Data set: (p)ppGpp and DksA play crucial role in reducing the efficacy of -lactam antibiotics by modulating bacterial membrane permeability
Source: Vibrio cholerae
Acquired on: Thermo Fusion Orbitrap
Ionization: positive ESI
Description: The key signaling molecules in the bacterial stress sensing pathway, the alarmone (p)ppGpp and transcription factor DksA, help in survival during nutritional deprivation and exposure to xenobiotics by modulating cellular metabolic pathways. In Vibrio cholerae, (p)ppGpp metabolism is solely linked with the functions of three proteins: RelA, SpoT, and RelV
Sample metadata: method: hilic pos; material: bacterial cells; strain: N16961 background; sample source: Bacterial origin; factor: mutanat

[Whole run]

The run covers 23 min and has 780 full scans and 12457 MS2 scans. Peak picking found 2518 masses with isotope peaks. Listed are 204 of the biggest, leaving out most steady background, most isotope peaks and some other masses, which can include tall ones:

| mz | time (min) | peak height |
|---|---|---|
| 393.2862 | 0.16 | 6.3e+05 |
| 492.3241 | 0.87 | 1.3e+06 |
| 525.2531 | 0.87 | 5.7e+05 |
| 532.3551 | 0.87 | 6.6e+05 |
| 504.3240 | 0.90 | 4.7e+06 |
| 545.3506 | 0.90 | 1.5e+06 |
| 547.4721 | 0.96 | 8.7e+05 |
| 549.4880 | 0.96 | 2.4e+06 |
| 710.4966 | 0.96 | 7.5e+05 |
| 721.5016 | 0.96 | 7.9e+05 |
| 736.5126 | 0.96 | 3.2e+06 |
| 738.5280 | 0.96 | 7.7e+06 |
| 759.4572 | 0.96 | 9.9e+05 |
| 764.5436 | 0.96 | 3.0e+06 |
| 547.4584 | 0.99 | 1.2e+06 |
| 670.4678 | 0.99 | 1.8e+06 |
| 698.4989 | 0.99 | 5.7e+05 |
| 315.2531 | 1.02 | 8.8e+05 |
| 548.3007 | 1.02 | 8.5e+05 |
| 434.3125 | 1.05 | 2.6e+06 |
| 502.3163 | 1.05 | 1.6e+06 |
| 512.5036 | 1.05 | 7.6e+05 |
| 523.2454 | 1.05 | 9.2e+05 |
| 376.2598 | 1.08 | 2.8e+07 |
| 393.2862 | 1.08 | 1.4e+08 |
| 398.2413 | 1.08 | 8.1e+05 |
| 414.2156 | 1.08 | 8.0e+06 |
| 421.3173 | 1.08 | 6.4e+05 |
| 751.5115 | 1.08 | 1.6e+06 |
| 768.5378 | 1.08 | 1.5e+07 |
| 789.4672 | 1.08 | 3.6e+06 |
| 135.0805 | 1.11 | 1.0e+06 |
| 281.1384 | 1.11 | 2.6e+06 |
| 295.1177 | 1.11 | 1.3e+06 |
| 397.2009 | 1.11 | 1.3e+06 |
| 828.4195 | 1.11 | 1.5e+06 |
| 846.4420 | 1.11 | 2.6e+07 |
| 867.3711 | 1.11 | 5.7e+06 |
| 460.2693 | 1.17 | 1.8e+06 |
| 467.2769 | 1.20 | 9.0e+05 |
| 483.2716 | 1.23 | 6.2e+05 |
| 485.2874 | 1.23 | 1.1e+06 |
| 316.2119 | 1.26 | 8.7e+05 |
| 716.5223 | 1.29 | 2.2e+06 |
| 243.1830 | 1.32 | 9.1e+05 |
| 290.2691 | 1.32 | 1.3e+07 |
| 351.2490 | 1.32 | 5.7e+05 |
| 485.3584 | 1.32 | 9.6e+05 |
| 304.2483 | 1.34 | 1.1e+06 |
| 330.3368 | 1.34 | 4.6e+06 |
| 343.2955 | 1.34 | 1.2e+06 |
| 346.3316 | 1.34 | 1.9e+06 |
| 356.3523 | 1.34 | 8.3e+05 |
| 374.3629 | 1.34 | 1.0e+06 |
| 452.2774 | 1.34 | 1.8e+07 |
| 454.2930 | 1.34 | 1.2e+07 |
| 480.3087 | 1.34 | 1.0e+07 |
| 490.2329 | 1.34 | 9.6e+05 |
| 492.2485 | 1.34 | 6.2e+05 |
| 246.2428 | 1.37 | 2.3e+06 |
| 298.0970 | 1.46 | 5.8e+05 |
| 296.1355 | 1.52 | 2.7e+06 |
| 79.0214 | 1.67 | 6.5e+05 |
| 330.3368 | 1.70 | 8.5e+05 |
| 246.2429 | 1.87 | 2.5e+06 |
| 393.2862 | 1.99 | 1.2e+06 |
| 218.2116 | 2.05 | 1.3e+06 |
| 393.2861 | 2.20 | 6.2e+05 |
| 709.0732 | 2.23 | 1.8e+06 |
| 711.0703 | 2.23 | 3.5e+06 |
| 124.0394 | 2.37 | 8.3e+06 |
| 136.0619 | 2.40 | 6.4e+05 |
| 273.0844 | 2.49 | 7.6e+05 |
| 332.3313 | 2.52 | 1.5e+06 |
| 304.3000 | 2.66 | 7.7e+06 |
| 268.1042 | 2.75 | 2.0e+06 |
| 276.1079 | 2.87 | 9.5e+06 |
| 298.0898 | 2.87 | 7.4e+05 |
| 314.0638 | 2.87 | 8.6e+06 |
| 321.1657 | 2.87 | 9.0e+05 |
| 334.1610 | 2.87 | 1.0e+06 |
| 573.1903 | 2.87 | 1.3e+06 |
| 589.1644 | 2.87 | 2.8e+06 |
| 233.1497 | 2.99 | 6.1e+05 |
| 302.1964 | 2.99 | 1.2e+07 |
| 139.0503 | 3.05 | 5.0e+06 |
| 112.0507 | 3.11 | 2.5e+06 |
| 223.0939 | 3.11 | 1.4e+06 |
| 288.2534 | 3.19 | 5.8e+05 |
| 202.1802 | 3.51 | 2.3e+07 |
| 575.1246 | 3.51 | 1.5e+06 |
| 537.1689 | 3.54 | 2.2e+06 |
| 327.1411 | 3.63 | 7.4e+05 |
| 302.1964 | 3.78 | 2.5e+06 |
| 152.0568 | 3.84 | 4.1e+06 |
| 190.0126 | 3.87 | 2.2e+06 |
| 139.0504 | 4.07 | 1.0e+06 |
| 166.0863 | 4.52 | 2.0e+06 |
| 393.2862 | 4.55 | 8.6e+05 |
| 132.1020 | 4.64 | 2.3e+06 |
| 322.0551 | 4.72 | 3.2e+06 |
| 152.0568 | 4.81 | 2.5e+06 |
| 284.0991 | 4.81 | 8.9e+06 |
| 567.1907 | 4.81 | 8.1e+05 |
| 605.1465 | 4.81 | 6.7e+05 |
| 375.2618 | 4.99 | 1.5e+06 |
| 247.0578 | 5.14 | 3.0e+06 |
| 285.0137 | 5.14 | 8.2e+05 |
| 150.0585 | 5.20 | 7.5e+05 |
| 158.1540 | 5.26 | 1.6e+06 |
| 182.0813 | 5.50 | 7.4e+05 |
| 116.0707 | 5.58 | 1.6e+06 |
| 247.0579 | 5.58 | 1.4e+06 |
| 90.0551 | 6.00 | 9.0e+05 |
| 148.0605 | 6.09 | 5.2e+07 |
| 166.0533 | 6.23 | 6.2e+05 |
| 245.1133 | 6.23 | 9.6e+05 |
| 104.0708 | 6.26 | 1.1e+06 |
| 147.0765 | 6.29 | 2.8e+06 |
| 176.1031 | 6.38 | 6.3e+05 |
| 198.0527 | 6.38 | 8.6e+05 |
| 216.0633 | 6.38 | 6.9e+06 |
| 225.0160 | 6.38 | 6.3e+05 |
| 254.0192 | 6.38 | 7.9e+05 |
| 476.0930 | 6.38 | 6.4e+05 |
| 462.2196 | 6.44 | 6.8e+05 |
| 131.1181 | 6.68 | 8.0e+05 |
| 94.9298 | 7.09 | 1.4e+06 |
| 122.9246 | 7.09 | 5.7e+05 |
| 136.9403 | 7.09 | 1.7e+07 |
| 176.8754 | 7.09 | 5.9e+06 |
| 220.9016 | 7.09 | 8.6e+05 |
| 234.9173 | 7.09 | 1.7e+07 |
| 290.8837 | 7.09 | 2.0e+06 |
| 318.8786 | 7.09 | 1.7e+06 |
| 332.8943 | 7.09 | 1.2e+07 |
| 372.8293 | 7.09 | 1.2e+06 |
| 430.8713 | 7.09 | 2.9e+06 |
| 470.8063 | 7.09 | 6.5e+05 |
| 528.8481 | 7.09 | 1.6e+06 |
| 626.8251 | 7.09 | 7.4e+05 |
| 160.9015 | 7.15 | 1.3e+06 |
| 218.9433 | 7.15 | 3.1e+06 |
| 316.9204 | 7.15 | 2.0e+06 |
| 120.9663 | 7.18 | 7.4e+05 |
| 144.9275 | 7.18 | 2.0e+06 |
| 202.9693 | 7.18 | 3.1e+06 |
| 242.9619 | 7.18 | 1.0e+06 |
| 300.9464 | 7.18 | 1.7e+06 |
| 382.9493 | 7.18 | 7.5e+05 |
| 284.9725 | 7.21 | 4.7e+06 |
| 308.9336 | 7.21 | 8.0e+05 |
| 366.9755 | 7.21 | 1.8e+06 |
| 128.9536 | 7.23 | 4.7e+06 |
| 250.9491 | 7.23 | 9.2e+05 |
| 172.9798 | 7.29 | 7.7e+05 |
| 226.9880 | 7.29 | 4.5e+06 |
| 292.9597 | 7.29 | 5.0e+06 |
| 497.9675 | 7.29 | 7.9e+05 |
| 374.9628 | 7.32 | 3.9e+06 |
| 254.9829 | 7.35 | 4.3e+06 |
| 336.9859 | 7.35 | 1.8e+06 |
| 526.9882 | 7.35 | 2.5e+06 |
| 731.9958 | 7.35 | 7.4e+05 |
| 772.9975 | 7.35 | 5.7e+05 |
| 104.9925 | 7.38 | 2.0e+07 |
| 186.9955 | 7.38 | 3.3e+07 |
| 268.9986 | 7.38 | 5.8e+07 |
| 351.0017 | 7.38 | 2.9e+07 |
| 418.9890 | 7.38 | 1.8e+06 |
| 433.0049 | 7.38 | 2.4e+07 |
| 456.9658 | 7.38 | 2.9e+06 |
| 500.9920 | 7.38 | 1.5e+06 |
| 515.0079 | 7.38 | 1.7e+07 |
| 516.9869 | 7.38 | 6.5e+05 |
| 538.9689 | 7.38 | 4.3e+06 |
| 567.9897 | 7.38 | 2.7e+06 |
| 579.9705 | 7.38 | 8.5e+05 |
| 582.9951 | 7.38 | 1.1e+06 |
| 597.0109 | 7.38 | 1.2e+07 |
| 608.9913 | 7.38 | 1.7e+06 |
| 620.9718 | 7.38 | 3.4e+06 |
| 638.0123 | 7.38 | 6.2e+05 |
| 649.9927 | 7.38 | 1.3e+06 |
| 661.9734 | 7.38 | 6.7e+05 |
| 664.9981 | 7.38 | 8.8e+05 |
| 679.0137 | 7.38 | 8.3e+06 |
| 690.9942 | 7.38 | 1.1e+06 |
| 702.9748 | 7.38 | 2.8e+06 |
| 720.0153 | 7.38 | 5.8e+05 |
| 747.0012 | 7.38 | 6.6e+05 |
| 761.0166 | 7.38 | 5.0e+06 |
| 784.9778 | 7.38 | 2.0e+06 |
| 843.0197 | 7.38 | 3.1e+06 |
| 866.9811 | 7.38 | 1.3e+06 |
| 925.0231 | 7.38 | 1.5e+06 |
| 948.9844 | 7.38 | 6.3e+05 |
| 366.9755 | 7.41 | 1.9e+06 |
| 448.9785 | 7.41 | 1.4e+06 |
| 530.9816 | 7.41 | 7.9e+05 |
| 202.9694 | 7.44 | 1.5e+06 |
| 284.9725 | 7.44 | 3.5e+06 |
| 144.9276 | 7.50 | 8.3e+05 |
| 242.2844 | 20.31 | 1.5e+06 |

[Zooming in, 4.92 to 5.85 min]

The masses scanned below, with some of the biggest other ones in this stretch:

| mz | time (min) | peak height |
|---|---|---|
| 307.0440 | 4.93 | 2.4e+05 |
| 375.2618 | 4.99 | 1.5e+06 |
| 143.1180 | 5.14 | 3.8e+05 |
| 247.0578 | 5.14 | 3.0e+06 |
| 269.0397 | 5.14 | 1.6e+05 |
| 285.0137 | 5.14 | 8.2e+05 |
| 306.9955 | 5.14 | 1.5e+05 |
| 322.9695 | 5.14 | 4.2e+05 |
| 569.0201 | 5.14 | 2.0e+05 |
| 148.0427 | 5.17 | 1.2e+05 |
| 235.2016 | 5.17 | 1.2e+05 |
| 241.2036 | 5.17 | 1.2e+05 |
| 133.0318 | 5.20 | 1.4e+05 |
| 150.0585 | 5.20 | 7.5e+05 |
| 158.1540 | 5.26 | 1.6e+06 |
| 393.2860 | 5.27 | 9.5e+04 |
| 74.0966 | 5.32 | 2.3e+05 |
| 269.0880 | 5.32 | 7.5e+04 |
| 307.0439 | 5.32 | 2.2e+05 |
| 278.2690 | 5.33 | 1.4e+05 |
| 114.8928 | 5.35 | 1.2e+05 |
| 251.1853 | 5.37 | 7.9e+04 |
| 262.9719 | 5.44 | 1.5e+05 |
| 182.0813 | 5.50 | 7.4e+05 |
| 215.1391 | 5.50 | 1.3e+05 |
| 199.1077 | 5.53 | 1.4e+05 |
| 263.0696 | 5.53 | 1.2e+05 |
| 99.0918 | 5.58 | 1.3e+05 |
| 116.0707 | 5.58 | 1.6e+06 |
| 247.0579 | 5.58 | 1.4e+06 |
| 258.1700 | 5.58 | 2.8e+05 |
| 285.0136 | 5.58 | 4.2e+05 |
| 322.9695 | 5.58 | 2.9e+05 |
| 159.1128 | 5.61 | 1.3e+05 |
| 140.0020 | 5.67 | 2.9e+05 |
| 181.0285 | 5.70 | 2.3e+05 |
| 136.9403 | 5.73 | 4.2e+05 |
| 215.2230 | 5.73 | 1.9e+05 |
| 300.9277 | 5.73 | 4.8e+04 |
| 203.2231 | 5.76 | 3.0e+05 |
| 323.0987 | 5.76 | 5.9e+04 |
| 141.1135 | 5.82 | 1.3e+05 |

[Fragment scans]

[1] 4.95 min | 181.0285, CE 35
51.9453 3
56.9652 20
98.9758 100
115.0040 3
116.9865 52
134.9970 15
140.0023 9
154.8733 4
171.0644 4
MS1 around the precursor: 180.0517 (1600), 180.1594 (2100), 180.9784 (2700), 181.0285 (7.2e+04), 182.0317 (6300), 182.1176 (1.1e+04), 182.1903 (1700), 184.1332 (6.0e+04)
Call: Reads as inorganic or metal-containing ion. (p = 0.80)

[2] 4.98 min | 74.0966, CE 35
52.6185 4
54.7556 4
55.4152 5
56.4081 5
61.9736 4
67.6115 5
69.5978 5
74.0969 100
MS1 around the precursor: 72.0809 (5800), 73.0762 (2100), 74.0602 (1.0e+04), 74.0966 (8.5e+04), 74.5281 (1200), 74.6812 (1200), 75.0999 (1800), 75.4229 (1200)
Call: The ion is C4H12N+. This scan alone may not settle the call.

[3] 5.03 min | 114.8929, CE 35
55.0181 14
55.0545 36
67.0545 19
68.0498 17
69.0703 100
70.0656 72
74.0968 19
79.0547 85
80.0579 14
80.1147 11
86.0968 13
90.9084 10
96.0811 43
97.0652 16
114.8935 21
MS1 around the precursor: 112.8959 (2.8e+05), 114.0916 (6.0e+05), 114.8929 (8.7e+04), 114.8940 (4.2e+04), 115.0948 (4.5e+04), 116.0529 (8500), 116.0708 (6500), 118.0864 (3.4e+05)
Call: Not annotated. The spectrum may be mixed.

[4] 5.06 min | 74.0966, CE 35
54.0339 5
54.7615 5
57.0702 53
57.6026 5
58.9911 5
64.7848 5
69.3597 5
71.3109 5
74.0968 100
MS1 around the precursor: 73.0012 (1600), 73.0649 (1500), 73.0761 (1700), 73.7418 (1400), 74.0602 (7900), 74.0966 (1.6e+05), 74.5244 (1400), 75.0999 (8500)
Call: The ion is C4H12N+. (p = 1.00). Likely class: Organonitrogen compounds.
Annotated peaks:
- 57.0702 = C4H9+ (loss of NH3)
- 74.0968 = C4H12N+ precursor

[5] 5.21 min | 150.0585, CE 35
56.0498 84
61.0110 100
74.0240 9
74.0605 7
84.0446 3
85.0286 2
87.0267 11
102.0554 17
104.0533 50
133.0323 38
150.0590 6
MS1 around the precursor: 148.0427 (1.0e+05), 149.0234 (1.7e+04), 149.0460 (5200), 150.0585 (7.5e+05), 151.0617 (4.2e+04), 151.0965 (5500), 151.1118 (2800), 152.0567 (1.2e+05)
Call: Putatively Methionine (C5H11NO2S, [M+H]+): CSCCC(N)C(=O)O. (Organic acids and derivatives / Carboxylic acids and derivatives).
Annotated peaks:
- 56.0498 = C3H6N+ (loss of C2H6O2S)
- 61.0110 = C2H5S+ (loss of C3H7NO2)
- 74.0240 = C2H4NO2+ (loss of C3H8S)
- 74.0605 = C3H8NO+ (loss of C2H4OS)
- 84.0446 = C4H6NO+
- 85.0286 = C4H5O2+
- 87.0267 = C4H7S+ (loss of CH5NO2)
- 102.0554 = C4H8NO2+ (loss of CH4S)
- 104.0533 = C4H10NS+ (loss of CH2O2)
- 133.0323 = C5H9O2S+ (loss of NH3)
- 150.0590 = C5H12NO2S+ precursor

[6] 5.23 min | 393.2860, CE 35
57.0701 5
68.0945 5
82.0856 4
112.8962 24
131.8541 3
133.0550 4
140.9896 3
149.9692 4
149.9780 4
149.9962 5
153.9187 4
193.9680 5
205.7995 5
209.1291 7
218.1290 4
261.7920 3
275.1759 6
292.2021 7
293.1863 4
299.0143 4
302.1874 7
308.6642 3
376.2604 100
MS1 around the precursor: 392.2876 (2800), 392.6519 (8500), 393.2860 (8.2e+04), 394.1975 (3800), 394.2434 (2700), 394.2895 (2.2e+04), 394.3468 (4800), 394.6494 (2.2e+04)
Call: [M+NH4]+ of C21H33N3O3; best candidate, uncertain: CC(C)(C)C(=O)Nc1cc(NC(=O)C(C)(C)C)cc(NC(=O)C(C)(C)C)c1. This scan alone may not settle the call. (p = 0.61).
Structure candidates for C21H33N3O3 [M+NH4]+, most likely first:
- CC(C)(C)C(=O)Nc1cc(NC(=O)C(C)(C)C)cc(NC(=O)C(C)(C)C)c1 (0.61)
- N-[3,5-bis(2-methylbutanoylamino)phenyl]-2-methylbutanamide, CCC(C)C(=O)Nc1cc(NC(=O)C(C)CC)cc(NC(=O)C(C)CC)c1 (0.04)
- other (0.35)
Annotated peaks:
- 57.0701 = C4H9+
- 209.1291 = C11H17N2O2+
- 275.1759 = C16H23N2O2+
- 293.1863 = C16H25N2O3+
- 376.2604 = C21H34N3O3+ (loss of NH3)

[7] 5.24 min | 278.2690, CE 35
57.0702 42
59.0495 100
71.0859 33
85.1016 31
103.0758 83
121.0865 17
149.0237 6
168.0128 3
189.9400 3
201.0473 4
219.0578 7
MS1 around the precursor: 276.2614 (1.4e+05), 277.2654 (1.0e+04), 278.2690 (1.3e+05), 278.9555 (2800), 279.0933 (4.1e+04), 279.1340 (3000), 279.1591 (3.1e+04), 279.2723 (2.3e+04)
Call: [M+NH4]+ of C15H32O3; a weak lead is 1-[2-(2-methoxyethoxy)ethoxy]decane, CCCCCCCCCCOCCOCCOC or something close to it. (p = 0.52). Likely class: Organooxygen compounds.
Annotated peaks:
- 57.0702 = C4H9+
- 59.0495 = C3H7O+
- 71.0859 = C5H11+
- 85.1016 = C6H13+
- 103.0758 = C5H11O2+
- 121.0865 = C5H13O3+

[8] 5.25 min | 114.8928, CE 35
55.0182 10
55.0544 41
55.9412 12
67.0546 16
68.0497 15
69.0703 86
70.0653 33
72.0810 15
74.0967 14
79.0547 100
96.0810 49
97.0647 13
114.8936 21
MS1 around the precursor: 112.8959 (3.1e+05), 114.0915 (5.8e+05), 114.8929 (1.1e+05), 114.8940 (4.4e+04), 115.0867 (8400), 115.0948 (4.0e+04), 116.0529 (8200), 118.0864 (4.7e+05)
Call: Unknown.

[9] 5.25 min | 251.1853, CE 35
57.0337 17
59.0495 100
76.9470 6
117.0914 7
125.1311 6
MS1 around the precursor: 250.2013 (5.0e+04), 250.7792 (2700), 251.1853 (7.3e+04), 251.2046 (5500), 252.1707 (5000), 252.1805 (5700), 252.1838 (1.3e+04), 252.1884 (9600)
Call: [M+H]+ of C12H26O5; best candidate, uncertain: Tetrapropylene glycol, CC(O)COC(C)COC(C)COC(C)CO. (p = 0.52). Likely class: Organooxygen compounds.
Structure candidates for C12H26O5 [M+H]+, most likely first:
- Tetrapropylene glycol, CC(O)COC(C)COC(C)COC(C)CO (0.52)
- CC(O)COC(C)COCC(C)OCC(C)O (0.06)
- 1-[2-[2-(2-hydroxypropoxy)propoxy]propoxy]propan-2-ol, CC(O)COCC(C)OCC(C)OCC(C)O (0.05)
- CC(O)COCC(C)OC(C)COCC(C)O (0.05)
- 3-[3-[3-(3-hydroxypropoxy)propoxy]propoxy]propan-1-ol, OCCCOCCCOCCCOCCCO (0.05)
- other (0.27)
Annotated peaks:
- 57.0337 = C3H5O+
- 59.0495 = C3H7O+
- 117.0914 = C6H13O2+

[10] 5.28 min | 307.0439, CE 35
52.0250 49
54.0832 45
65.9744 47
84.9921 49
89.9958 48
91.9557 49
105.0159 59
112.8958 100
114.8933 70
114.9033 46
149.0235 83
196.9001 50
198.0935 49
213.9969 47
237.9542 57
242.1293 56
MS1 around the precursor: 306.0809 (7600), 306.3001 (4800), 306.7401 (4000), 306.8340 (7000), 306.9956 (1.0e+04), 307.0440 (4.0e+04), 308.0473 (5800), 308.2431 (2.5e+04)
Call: Reads as inorganic or metal-containing ion. This scan alone may not settle the call. (p = 0.78)

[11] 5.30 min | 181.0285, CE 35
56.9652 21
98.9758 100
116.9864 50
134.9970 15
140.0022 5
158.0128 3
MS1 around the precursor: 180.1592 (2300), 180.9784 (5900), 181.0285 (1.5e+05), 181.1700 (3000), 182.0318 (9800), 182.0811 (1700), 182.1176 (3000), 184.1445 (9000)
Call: Reads as inorganic or metal-containing ion. (p = 0.80)

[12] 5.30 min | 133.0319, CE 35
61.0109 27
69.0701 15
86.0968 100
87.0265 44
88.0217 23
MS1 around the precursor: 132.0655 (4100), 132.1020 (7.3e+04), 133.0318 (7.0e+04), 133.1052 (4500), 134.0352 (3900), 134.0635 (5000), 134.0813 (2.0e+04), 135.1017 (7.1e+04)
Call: Comes out with scan 5, and the two masses fit one molecule, C5H11NO2S, as [M+H]+ there and [M+H-NH3]+ here. Without that clue: Precursor loses CH2O2 to 87.0265.

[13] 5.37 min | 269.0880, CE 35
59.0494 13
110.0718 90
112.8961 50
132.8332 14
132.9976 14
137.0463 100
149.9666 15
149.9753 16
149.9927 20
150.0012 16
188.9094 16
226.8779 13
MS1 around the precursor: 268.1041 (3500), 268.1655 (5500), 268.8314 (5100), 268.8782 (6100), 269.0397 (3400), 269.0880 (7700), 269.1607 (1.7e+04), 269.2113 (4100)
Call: [M+H]+ of C10H12N4O5; best candidate, uncertain: Inosine, O=c1nc[nH]c2c1ncn2C1OC(CO)C(O)C1O. (p = 0.58) The spectrum may be mixed.
Structure candidates for C10H12N4O5 [M+H]+, most likely first:
- Inosine, O=c1nc[nH]c2c1ncn2C1OC(CO)C(O)C1O (0.58)
- Allopurinol riboside, OCC1OC(n2ncc3c(O)ncnc32)C(O)C1O (0.15)
- other (0.27)
Annotated peaks:
- 59.0494 = C3H7O+
- 110.0718 = C5H8N3+
- 137.0463 = C5H5N4O+

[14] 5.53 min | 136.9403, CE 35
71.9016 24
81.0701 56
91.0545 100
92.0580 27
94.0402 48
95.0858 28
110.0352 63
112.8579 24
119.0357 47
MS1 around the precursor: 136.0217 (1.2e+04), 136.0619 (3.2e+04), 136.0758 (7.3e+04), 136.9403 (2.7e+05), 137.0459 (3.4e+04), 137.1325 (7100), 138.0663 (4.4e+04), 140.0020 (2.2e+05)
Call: No confident match or formula.

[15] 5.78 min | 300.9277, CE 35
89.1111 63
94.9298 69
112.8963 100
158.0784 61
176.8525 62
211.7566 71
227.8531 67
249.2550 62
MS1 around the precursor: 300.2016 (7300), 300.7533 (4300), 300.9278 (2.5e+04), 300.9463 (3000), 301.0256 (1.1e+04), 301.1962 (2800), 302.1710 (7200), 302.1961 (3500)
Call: Reads as inorganic or metal-containing ion. (p = 0.65) The spectrum may be mixed.

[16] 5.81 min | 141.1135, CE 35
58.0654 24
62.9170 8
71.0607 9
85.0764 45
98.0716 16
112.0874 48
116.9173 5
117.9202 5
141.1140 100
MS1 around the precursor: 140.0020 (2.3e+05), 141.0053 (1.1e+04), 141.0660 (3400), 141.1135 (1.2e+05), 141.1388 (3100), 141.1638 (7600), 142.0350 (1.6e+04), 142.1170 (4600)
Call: C6H12N4, seen as [M+H]+. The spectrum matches Methenamine, C1N2CN3CN1CN(C2)C3 (MSI level 2).
Annotated peaks:
- 58.0654 = C3H8N+ (loss of C3H5N3)
- 71.0607 = C3H7N2+ (loss of C3H6N2)
- 85.0764 = C4H9N2+ (loss of C2H4N2)
- 98.0716 = C4H8N3+ (loss of C2H5N)
- 112.0874 = C5H10N3+ (loss of CH3N)
- 141.1140 = C6H13N4+ precursor

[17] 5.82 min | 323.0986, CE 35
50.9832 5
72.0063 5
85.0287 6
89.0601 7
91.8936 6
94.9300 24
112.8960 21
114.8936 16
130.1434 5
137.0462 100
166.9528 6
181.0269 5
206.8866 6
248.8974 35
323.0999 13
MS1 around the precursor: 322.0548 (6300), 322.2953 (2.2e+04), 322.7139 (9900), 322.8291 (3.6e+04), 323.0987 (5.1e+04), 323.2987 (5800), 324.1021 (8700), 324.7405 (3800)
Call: Not annotated. The spectrum may be mixed.

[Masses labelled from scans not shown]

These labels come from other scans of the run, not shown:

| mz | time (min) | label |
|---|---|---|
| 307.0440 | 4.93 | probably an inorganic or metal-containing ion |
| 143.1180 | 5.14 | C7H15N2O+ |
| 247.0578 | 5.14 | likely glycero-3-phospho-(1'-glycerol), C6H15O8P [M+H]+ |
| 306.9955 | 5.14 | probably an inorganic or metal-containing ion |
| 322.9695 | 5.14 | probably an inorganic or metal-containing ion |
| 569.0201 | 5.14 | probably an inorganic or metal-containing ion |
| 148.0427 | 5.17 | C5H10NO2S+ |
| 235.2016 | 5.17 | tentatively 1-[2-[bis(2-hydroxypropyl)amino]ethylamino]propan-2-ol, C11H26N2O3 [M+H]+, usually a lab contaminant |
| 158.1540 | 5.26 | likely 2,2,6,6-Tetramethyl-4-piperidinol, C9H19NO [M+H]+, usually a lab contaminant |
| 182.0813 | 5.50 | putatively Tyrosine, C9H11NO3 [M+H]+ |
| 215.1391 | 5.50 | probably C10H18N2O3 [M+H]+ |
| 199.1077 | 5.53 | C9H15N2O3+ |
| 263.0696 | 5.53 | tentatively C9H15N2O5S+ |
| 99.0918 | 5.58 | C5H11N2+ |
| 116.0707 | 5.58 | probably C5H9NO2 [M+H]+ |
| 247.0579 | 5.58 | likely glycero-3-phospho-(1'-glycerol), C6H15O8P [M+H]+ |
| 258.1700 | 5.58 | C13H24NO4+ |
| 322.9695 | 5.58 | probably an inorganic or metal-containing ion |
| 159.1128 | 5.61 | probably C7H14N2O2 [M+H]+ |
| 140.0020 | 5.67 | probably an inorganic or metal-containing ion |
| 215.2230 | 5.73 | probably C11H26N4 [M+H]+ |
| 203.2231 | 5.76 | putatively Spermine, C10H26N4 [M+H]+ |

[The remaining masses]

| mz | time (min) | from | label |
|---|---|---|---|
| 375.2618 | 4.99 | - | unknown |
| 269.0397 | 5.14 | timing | probably [M+Na]+ of the molecule that gives 247.0578 (likely glycero-3-phospho-(1'-glycerol)) |
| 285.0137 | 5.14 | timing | probably [M+K]+ of the molecule that gives 247.0578 (likely glycero-3-phospho-(1'-glycerol)) |
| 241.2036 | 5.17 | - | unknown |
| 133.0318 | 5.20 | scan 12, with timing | probably [M+H-NH3]+ of the molecule that gives 150.0585 (putatively Methionine) |
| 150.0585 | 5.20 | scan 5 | putatively Methionine, C5H11NO2S [M+H]+ |
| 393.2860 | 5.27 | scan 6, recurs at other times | tentatively CC(C)(C)C(=O)Nc1cc(NC(=O)C(C)(C)C)cc(NC(=O)C(C)(C)C)c1, C21H33N3O3 [M+NH4]+, usually a lab contaminant (perhaps background, or a peak's tail) |
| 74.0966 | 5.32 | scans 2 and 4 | probably C4H12N+ |
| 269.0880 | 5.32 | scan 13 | tentatively Inosine, C10H12N4O5 [M+H]+ (the spectrum may be mixed) |
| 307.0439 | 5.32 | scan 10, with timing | probably [M+K]+ of the molecule that gives 269.0880 (tentatively Inosine) |
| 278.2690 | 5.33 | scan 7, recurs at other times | tentatively 1-[2-(2-methoxyethoxy)ethoxy]decane or an isomer, C15H32O3 [M+NH4]+, usually a lab contaminant (perhaps background, or a peak's tail) |
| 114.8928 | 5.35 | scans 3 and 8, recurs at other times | unknown (perhaps background, or a peak's tail) |
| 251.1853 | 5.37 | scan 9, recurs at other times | tentatively Tetrapropylene glycol, C12H26O5 [M+H]+, usually a lab contaminant (perhaps background, or a peak's tail) |
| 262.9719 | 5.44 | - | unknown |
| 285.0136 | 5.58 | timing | probably [M+K]+ of the molecule that gives 247.0579 (likely glycero-3-phospho-(1'-glycerol)) |
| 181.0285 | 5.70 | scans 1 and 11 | probably an inorganic or metal-containing ion |
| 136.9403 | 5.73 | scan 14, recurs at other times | unknown (perhaps background, or a peak's tail) |
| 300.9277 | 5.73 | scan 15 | probably an inorganic or metal-containing ion |
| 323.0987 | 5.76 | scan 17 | unknown |
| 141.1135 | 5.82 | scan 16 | putatively Methenamine, C6H12N4 [M+H]+, usually a lab contaminant |

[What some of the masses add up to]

- At 5.14 min, 3 masses probably come from one molecule, likely glycero-3-phospho-(1'-glycerol) (C6H15O8P): 247.0578 [M+H]+, 269.0397 [M+Na]+ and 285.0137 [M+K]+.
- At 5.20 min, 2 masses probably come from one molecule, putatively Methionine (C5H11NO2S): 150.0585 [M+H]+ and 133.0318 [M+H-NH3]+.
- At 5.32 min, 2 masses probably come from one molecule, tentatively Inosine (C10H12N4O5): 269.0880 [M+H]+ and 307.0439 [M+K]+.
- At 5.58 min, 2 masses probably come from one molecule, likely glycero-3-phospho-(1'-glycerol) (C6H15O8P): 247.0579 [M+H]+ and 285.0136 [M+K]+.